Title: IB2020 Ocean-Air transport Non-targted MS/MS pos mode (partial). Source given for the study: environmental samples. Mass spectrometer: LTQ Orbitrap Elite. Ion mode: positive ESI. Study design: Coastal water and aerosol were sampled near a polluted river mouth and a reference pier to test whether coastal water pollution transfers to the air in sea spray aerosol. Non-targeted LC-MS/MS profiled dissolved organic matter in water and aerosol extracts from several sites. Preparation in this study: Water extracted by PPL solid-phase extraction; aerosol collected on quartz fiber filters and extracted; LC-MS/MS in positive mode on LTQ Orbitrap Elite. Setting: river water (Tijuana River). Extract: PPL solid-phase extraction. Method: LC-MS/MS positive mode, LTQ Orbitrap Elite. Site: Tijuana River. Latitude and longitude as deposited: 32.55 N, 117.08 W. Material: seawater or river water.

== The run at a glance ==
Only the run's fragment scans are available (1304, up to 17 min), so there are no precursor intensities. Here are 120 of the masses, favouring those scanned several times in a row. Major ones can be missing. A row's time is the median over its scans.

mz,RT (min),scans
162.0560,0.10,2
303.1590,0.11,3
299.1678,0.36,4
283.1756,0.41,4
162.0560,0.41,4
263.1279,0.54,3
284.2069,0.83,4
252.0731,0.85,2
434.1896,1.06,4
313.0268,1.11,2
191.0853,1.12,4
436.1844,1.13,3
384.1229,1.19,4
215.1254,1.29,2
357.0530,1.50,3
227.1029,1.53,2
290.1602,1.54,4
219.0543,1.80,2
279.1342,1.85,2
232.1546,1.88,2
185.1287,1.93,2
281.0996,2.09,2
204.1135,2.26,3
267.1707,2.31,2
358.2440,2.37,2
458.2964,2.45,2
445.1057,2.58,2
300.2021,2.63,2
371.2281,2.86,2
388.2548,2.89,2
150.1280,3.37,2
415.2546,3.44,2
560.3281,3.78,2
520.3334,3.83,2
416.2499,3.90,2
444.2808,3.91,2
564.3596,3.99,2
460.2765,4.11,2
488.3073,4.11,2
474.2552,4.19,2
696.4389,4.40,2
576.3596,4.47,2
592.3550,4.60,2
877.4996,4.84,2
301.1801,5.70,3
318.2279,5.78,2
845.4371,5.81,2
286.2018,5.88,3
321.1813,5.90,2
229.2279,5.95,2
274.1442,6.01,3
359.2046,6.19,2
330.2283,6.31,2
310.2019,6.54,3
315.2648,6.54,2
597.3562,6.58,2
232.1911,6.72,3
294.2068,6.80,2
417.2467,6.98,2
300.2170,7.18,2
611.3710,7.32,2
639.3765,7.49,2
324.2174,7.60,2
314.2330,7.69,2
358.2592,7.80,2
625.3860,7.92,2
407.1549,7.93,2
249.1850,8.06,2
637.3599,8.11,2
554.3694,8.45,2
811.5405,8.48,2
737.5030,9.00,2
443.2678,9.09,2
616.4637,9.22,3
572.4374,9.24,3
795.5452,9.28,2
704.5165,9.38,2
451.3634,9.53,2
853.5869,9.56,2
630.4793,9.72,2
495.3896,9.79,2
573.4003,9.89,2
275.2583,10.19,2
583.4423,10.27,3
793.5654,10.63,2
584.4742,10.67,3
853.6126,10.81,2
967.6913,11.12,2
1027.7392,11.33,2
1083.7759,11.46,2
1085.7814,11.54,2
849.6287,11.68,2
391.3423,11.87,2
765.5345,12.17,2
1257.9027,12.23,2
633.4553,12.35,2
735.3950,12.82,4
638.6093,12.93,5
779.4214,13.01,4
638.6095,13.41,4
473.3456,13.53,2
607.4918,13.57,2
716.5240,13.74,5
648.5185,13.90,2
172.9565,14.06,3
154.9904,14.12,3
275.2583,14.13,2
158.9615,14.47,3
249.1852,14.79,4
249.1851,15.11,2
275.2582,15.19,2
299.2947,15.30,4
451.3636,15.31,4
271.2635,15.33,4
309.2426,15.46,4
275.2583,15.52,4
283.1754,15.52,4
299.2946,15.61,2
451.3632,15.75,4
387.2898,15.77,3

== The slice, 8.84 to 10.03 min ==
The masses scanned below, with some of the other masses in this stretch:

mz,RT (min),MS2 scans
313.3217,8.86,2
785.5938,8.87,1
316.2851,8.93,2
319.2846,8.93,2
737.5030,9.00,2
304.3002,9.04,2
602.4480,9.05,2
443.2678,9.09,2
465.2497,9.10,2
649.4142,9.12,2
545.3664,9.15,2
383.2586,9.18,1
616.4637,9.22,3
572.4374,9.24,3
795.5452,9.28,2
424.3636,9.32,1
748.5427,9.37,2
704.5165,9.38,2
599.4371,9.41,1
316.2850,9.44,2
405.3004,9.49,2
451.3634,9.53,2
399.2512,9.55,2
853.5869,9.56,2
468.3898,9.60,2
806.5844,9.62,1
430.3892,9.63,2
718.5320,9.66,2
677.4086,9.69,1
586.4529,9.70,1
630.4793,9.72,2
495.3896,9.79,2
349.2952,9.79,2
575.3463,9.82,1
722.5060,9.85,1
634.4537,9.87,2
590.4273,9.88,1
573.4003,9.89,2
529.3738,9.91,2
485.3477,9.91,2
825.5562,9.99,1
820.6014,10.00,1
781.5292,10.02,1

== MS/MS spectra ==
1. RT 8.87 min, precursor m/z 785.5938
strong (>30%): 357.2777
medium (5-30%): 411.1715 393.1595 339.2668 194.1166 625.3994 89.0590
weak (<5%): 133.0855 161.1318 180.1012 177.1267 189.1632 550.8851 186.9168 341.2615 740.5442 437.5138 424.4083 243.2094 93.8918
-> The ion is C48H81O8+.
Fragment ions:
  357.2777 C24H37O2+
  339.2668 C24H35O+
  161.1318 C12H17+

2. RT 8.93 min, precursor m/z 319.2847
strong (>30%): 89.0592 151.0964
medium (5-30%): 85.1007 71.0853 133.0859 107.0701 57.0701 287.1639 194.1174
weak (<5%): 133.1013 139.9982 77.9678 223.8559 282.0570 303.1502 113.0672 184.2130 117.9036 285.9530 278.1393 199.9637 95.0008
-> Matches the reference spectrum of Triethylene Glycol Monododecyl Ether. Formula C18H38O4, ion [M+H]+, structure C(CCCCCC)CCCCCOCCOCCOCCO. Chain, branch and double-bond positions are not determined.
Fragment ions:
  151.0964 C6H15O4+
  107.0701 C4H11O3+
  85.1007 C6H13+
  71.0853 C5H11+
  57.0701 C4H9+

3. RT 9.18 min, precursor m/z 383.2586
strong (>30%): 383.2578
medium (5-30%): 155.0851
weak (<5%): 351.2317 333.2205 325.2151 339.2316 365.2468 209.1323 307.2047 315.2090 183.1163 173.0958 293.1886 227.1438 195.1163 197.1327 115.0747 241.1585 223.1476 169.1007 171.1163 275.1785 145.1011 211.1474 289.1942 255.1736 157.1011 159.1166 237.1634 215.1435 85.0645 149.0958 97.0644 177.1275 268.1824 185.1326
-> The ion is C25H35O3+. Class: Steroids and steroid derivatives.
Fragment ions:
  383.2578 C25H35O3+ precursor
  365.2468 C25H33O2+ (H2O lost)
  333.2205 C24H29O+
  325.2151 C22H29O2+ (C3H6O lost)
  315.2090 C24H27+
  307.2047 C22H27O+ (C3H8O2 lost)
  293.1886 C21H25O+ (C4H10O2 lost)
  289.1942 C22H25+
  255.1736 C18H23O+
  241.1585 C17H21O+
  237.1634 C18H21+
  223.1476 C17H19+
  211.1474 C16H19+
  209.1323 C16H17+
  197.1327 C15H17+
  195.1163 C15H15+
  185.1326 C14H17+
  183.1163 C14H15+
  177.1275 C12H17O+
  173.0958 C12H13O+
  171.1163 C13H15+
  169.1007 C13H13+
  159.1166 C12H15+
  157.1011 C12H13+
  155.0851 C12H11+
  149.0958 C10H13O+
  145.1011 C11H13+
  115.0747 C6H11O2+
  97.0644 C6H9O+
  85.0645 C5H9O+

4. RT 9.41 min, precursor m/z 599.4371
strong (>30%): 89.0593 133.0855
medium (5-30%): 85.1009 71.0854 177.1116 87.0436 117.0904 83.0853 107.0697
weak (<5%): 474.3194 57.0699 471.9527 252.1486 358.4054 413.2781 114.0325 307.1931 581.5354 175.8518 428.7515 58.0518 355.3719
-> [M+H]+ of C30H62O11; a weak lead is CCCCCCCCCCOCCOCCOCCOCCOCCOCCOCCOCCOCCOCCO or something close to it. Class: Organooxygen compounds.
Fragment ions:
  177.1116 C8H17O4+
  133.0855 C6H13O3+
  117.0904 C6H13O2+
  107.0697 C4H11O3+
  89.0593 C4H9O2+
  87.0436 C4H7O2+
  85.1009 C6H13+
  83.0853 C6H11+
  71.0854 C5H11+

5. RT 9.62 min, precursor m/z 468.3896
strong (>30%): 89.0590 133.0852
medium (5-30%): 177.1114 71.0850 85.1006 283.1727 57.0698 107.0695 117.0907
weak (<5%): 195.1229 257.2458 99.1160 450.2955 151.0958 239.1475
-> [M+NH4]+ of C24H50O7; a weak lead is Hexaethylene glycol monododecyl ether, CCCCCCCCCCCCOCCOCCOCCOCCOCCOCCO or something close to it. Class: Organooxygen compounds.
Fragment ions:
  257.2458 C16H33O2+
  117.0907 C6H13O2+
  107.0695 C4H11O3+
  99.1160 C7H15+
  85.1006 C6H13+
  71.0850 C5H11+
  57.0698 C4H9+

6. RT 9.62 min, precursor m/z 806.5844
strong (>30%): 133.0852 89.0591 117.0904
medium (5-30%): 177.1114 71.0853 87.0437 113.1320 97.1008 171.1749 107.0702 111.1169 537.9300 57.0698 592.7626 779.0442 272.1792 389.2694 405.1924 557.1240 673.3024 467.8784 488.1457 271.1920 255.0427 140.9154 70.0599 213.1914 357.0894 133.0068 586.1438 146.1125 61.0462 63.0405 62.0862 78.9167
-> [M+NH4]+ of C39H80O15; a weak lead is CCCCCCCCCCCOCCOCCOCCOCCOCCOCCOCCOCCOCCOCCOCCOCCOCCOCCO or something close to it. Class: Organooxygen compounds.
Fragment ions:
  177.1114 C8H17O4+
  133.0852 C6H13O3+
  117.0904 C6H13O2+
  113.1320 C8H17+
  111.1169 C8H15+
  107.0702 C4H11O3+
  97.1008 C7H13+
  89.0591 C4H9O2+
  87.0437 C4H7O2+
  71.0853 C5H11+
  57.0698 C4H9+
Ranked candidates for C39H80O15 [M+NH4]+:
  CCCCCCCCCCCOCCOCCOCCOCCOCCOCCOCCOCCOCCOCCOCCOCCOCCOCCO: 39%
  something else: 61%

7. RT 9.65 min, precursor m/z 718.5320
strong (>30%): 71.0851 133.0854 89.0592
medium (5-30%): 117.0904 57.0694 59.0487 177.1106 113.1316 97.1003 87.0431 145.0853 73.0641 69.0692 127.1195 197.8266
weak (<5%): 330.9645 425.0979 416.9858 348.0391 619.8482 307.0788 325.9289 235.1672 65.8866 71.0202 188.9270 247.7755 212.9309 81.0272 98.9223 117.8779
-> Best ion formula, uncertain: C35H76NO13+.
Fragment ions:
  177.1106 C8H17O4+
  145.0853 C7H13O3+
  133.0854 C6H13O3+
  117.0904 C6H13O2+
  113.1316 C8H17+
  97.1003 C7H13+
  89.0592 C4H9O2+
  87.0431 C4H7O2+
  73.0641 C4H9O+
  71.0851 C5H11+
  69.0692 C5H9+
  59.0487 C3H7O+
  57.0694 C4H9+
Ranked candidates for C35H72O13 [M+NH4]+:
  CCCCCCCCOCC(C)OCC(C)OCC(C)OCCOCCOCCOCCOCCOCCOCCOCCOCCO (in silico): 21%
  something else: 79%

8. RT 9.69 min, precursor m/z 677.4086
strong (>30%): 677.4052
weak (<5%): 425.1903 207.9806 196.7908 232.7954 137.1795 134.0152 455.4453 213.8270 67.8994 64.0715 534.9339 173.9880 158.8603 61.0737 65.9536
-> Best ion formula, uncertain: C32H62NaO13+. Another ion of the same compound would help confirm this.

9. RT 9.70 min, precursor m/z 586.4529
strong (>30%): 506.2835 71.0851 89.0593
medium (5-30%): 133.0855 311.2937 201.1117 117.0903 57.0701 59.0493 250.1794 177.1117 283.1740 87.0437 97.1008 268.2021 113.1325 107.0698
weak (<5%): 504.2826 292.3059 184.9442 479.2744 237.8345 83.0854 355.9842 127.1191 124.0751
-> Best ion formula, uncertain: C29H64NO10+.
Fragment ions:
  311.2937 C20H39O2+
  283.1740 C12H27O7+
  250.1794 C15H24NO2+
  201.1117 C10H17O4+
  177.1117 C8H17O4+
  133.0855 C6H13O3+
  117.0903 C6H13O2+
  113.1325 C8H17+
  107.0698 C4H11O3+
  97.1008 C7H13+
  89.0593 C4H9O2+
  87.0437 C4H7O2+
  71.0851 C5H11+
  59.0493 C3H7O+
  57.0701 C4H9+
Ranked candidates for C29H60O10 [M+NH4]+:
  CCCCCCCCCOCCOCCOCCOCCOCCOCCOCCOCCOCCOCC (in silico): 4%
  CCCCCCCCCCCOCCOCCOCCOCCOCCOCCOCCOCCOCCO: 3%
  CCCCCCOCCOCCOCCOCCOCCOCCOCCOCCOCCOCC(C)CC: 3%
  CCCCCCCCCOCC(C)OCC(C)OCCOCCOCCOCCOCCOCCOCCO (in silico): 3%
  something else: 87%

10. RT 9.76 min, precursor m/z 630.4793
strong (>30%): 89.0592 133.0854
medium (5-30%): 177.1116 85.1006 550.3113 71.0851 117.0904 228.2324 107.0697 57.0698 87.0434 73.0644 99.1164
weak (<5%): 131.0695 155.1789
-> [M+NH4]+ of C31H64O11; a weak lead is CCCCCCCCCCCOCCOCCOCCOCCOCCOCCOCCOCCOCCOCCO or something close to it. Class: Organooxygen compounds.
Fragment ions:
  177.1116 C8H17O4+
  133.0854 C6H13O3+
  117.0904 C6H13O2+
  107.0697 C4H11O3+
  99.1164 C7H15+
  89.0592 C4H9O2+
  87.0434 C4H7O2+
  85.1006 C6H13+
  73.0644 C4H9O+
  71.0851 C5H11+
  57.0698 C4H9+

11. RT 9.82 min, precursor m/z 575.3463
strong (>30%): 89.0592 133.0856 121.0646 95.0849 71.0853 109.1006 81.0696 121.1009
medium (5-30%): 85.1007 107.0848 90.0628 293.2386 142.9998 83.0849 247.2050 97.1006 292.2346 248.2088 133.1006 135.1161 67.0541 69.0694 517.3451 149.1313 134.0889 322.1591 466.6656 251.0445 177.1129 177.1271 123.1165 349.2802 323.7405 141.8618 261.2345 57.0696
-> Best ion formula, uncertain: C26H55O11S+. This spectrum alone may not be enough to confirm it.
Fragment ions:
  247.2050 C17H27O+
  177.1271 C12H17O+
  149.1313 C11H17+
  142.9998 C2H7O5S+
  135.1161 C10H15+
  133.1006 C10H13+
  133.0856 C6H13O3+
  123.1165 C9H15+
  121.1009 C9H13+
  121.0646 C8H9O+
  109.1006 C8H13+
  107.0848 C8H11+
  97.1006 C7H13+
  95.0849 C7H11+
  89.0592 C4H9O2+
  85.1007 C6H13+
  83.0849 C6H11+
  81.0696 C6H9+
  71.0853 C5H11+
  69.0694 C5H9+
  67.0541 C5H7+
  57.0696 C4H9+
Ranked candidates for C26H54O11S [M+H]+:
  CCCCCCCCCCCCOCCOCCOCCOCCOCCOCCOCCOS(=O)(=O)O: 32%
  something else: 68%

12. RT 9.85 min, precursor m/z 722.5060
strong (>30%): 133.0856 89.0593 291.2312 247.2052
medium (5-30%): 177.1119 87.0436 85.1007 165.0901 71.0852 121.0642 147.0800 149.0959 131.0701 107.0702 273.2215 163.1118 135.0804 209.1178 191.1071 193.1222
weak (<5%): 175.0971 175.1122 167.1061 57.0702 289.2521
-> [M+NH4]+ of C37H68O12; a weak lead is CCCCCCCCCc1ccc(OCCOCCOCCOCCOCCOCCOCCOCCOCCOCCOCCO)cc1 or something close to it. Class: Phenol ethers.
Fragment ions:
  291.2312 C19H31O2+
  247.2052 C17H27O+
  193.1222 C12H17O2+
  177.1119 C8H17O4+
  165.0901 C10H13O2+
  163.1118 C11H15O+
  149.0959 C10H13O+
  147.0800 C10H11O+
  135.0804 C9H11O+
  133.0856 C6H13O3+
  131.0701 C6H11O3+
  121.0642 C8H9O+
  107.0702 C4H11O3+
  89.0593 C4H9O2+
  87.0436 C4H7O2+
  85.1007 C6H13+
  71.0852 C5H11+
Ranked candidates for C37H68O12 [M+NH4]+:
  CCCCCCCCCc1ccc(OCCOCCOCCOCCOCCOCCOCCOCCOCCOCCOCCO)cc1: 37%
  CCCCCCC(C)(C)c1ccc(OCCOCCOCCOCCOCCOCCOCCOCCOCCOCCOCCO)cc1: 11%
  CCC(C)CCC(CC)c1ccc(OCCOCCOCCOCCOCCOCCOCCOCCOCCOCCOCCO)cc1: 6%
  something else: 46%

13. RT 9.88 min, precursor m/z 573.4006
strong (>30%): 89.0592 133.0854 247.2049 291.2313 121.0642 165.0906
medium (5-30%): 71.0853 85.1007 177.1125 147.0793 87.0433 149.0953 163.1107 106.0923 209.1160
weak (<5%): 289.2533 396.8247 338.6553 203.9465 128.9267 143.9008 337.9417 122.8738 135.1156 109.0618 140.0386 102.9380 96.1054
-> [M+H]+ of C31H56O9; a weak lead is CCCCCCCCCc1ccc(OCCOCCOCCOCCOCCOCCOCCOCCO)cc1 or something close to it. Class: Phenol ethers.
Fragment ions:
  291.2313 C19H31O2+
  247.2049 C17H27O+
  209.1160 C12H17O3+
  165.0906 C10H13O2+
  163.1107 C11H15O+
  149.0953 C10H13O+
  147.0793 C10H11O+
  135.1156 C10H15+
  121.0642 C8H9O+
  87.0433 C4H7O2+
  85.1007 C6H13+
  71.0853 C5H11+
Ranked candidates for C31H56O9 [M+H]+:
  CCCCCCCCCc1ccc(OCCOCCOCCOCCOCCOCCOCCOCCO)cc1: 25%
  CCCCCCC(C)(C)c1ccc(OCCOCCOCCOCCOCCOCCOCCOCCO)cc1: 6%
  CCC(C)CCC(CC)c1ccc(OCCOCCOCCOCCOCCOCCOCCOCCO)cc1: 3%
  something else: 66%

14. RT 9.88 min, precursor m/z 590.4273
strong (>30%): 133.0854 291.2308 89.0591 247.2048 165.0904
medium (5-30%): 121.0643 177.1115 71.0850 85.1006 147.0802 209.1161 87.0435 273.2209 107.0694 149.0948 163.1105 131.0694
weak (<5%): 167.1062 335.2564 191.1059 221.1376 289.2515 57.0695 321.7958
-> Appears at about the same time as scan 13, and the two masses fit one molecule, C31H56O9, as [M+H]+ there and [M+NH4]+ here. [M+NH4]+ of C31H56O9; a weak lead is CCCCCCCCCc1ccc(OCCOCCOCCOCCOCCOCCOCCOCCO)cc1 or something close to it. Class: Phenol ethers.
Fragment ions:
  291.2308 C19H31O2+
  273.2209 C19H29O+
  247.2048 C17H27O+
  209.1161 C12H17O3+
  167.1062 C10H15O2+
  165.0904 C10H13O2+
  163.1105 C11H15O+
  149.0948 C10H13O+
  147.0802 C10H11O+
  131.0694 C6H11O3+
  121.0643 C8H9O+
  107.0694 C4H11O3+
  87.0435 C4H7O2+
  85.1006 C6H13+
  71.0850 C5H11+
Ranked candidates for C31H56O9 [M+NH4]+:
  CCCCCCCCCc1ccc(OCCOCCOCCOCCOCCOCCOCCOCCO)cc1: 30%
  CCCCCCC(C)(C)c1ccc(OCCOCCOCCOCCOCCOCCOCCOCCO)cc1: 20%
  something else: 50%

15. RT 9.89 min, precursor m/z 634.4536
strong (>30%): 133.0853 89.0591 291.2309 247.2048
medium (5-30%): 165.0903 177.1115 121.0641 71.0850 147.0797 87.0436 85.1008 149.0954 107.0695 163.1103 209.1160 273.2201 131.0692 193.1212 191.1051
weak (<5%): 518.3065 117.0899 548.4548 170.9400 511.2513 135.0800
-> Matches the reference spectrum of Nonoxynol-9. Formula C33H60O10, ion [M+NH4]+, structure C(COCCOCCOCCO)OCCOCCOCCOCCOCCOc1ccc(CCCCCCCCC)cc1. Regioisomers cannot be ruled out by MS2. Compound class: Phenol ethers.
Fragment ions:
  291.2309 C19H31O2+ from *CCOCCOc1ccc(CCCCCCCCC)cc1
  273.2201 C19H29O+
  247.2048 C17H27O+ from *CCOc1ccc(CCCCCCCCC)cc1
  209.1160 C12H17O3+
  193.1212 C12H17O2+
  191.1051 C12H15O2+
  177.1115 C8H17O4+ from *CCOCCOCCOCCO
  165.0903 C10H13O2+
  163.1103 C11H15O+
  149.0954 C10H13O+
  147.0797 C10H11O+
  135.0800 C9H11O+
  133.0853 C6H13O3+ from *CCOCCOCCO
  131.0692 C6H11O3+
  121.0641 C8H9O+
  107.0695 C4H11O3+ from *OCCOCCO
  89.0591 C4H9O2+ from *CCOCCO
  87.0436 C4H7O2+
  85.1008 C6H13+ from *CCCCCC
  71.0850 C5H11+ from *CCCCC

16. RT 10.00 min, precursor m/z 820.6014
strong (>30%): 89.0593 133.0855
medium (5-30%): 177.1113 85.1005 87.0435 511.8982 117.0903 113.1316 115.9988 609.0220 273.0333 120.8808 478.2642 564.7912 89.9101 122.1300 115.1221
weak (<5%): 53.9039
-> [M+NH4]+ of C40H82O15; a weak lead is CCCCCCCCCCCCOCCOCCOCCOCCOCCOCCOCCOCCOCCOCCOCCOCCOCCOCCO or something close to it. Class: Organooxygen compounds.
Fragment ions:
  177.1113 C8H17O4+
  133.0855 C6H13O3+
  117.0903 C6H13O2+
  113.1316 C8H17+
  89.0593 C4H9O2+
  87.0435 C4H7O2+
  85.1005 C6H13+

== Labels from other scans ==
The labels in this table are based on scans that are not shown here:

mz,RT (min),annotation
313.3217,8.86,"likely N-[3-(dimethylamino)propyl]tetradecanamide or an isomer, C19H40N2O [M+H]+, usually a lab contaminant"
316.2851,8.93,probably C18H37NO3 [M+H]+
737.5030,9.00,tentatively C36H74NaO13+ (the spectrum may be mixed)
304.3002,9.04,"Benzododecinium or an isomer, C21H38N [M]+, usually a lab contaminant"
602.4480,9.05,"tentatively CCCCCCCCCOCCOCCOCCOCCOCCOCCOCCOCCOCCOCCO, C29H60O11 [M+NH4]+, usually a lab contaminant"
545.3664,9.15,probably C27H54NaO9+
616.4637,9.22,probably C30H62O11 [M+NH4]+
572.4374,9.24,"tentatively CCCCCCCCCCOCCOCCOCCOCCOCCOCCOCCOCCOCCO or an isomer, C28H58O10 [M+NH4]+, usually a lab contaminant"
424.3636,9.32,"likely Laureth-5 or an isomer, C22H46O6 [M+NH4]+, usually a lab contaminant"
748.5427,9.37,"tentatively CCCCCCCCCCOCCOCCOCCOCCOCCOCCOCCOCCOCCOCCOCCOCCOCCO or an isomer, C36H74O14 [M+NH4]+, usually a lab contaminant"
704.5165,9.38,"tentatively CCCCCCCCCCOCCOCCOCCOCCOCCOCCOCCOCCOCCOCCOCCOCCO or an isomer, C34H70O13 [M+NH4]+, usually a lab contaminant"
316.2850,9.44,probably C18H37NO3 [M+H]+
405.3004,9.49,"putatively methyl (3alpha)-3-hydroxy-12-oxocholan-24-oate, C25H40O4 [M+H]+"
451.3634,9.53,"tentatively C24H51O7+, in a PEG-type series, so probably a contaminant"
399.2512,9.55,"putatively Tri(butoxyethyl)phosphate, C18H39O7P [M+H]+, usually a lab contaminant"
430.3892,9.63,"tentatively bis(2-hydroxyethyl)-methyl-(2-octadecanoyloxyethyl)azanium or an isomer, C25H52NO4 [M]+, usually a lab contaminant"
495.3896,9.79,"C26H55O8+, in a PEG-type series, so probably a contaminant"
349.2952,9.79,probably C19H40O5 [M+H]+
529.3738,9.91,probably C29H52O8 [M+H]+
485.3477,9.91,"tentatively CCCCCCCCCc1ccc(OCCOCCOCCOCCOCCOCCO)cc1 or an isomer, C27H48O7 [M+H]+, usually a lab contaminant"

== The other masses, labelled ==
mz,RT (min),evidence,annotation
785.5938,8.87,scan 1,C48H81O8+
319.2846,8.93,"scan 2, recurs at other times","putatively Triethylene Glycol Monododecyl Ether or an isomer, C18H38O4 [M+H]+, usually a lab contaminant (perhaps background, or a peak's tail)"
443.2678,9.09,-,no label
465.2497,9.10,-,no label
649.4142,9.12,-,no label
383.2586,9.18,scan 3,C25H35O3+
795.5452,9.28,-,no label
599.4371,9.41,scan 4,"tentatively CCCCCCCCCCOCCOCCOCCOCCOCCOCCOCCOCCOCCOCCO or an isomer, C30H62O11 [M+H]+, usually a lab contaminant"
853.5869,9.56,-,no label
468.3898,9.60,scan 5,"tentatively Hexaethylene glycol monododecyl ether or an isomer, C24H50O7 [M+NH4]+, usually a lab contaminant"
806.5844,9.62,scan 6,"tentatively CCCCCCCCCCCOCCOCCOCCOCCOCCOCCOCCOCCOCCOCCOCCOCCOCCOCCO or an isomer, C39H80O15 [M+NH4]+, usually a lab contaminant"
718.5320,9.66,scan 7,tentatively C35H76NO13+
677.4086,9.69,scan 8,tentatively C32H62NaO13+
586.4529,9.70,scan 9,tentatively C29H64NO10+
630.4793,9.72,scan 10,"tentatively CCCCCCCCCCCOCCOCCOCCOCCOCCOCCOCCOCCOCCOCCO or an isomer, C31H64O11 [M+NH4]+, usually a lab contaminant"
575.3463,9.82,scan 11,tentatively C26H55O11S+
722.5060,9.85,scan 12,"tentatively CCCCCCCCCc1ccc(OCCOCCOCCOCCOCCOCCOCCOCCOCCOCCOCCO)cc1 or an isomer, C37H68O12 [M+NH4]+, usually a lab contaminant"
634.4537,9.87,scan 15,"putatively Nonoxynol-9, C33H60O10 [M+NH4]+, usually a lab contaminant"
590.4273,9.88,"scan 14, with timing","probably [M+NH4]+ of the molecule that gives 573.4003 (tentatively CCCCCCCCCc1ccc(OCCOCCOCCOCCOCCOCCOCCOCCO)cc1 or an isomer), usually a lab contaminant"
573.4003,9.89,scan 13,"tentatively CCCCCCCCCc1ccc(OCCOCCOCCOCCOCCOCCOCCOCCO)cc1 or an isomer, C31H56O9 [M+H]+, usually a lab contaminant"
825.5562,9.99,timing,"probably [M+Na]+ of the molecule that gives 820.6014 (C40H82O15), usually a lab contaminant"
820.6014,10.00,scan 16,"tentatively CCCCCCCCCCCCOCCOCCOCCOCCOCCOCCOCCOCCOCCOCCOCCOCCOCCOCCO or an isomer, C40H82O15 [M+NH4]+, usually a lab contaminant"
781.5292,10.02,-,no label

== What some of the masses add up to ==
- At 9.89 min, 2 masses probably come from one molecule, tentatively CCCCCCCCCc1ccc(OCCOCCOCCOCCOCCOCCOCCOCCO)cc1 or an isomer (C31H56O9), usually a lab contaminant: 573.4003 [M+H]+ and 590.4273 [M+NH4]+.
- At 10.00 min, 2 masses probably come from one molecule, tentatively CCCCCCCCCCCCOCCOCCOCCOCCOCCOCCOCCOCCOCCOCCOCCOCCOCCOCCO or an isomer (C40H82O15), usually a lab contaminant: 820.6014 [M+NH4]+ and 825.5562 [M+Na]+.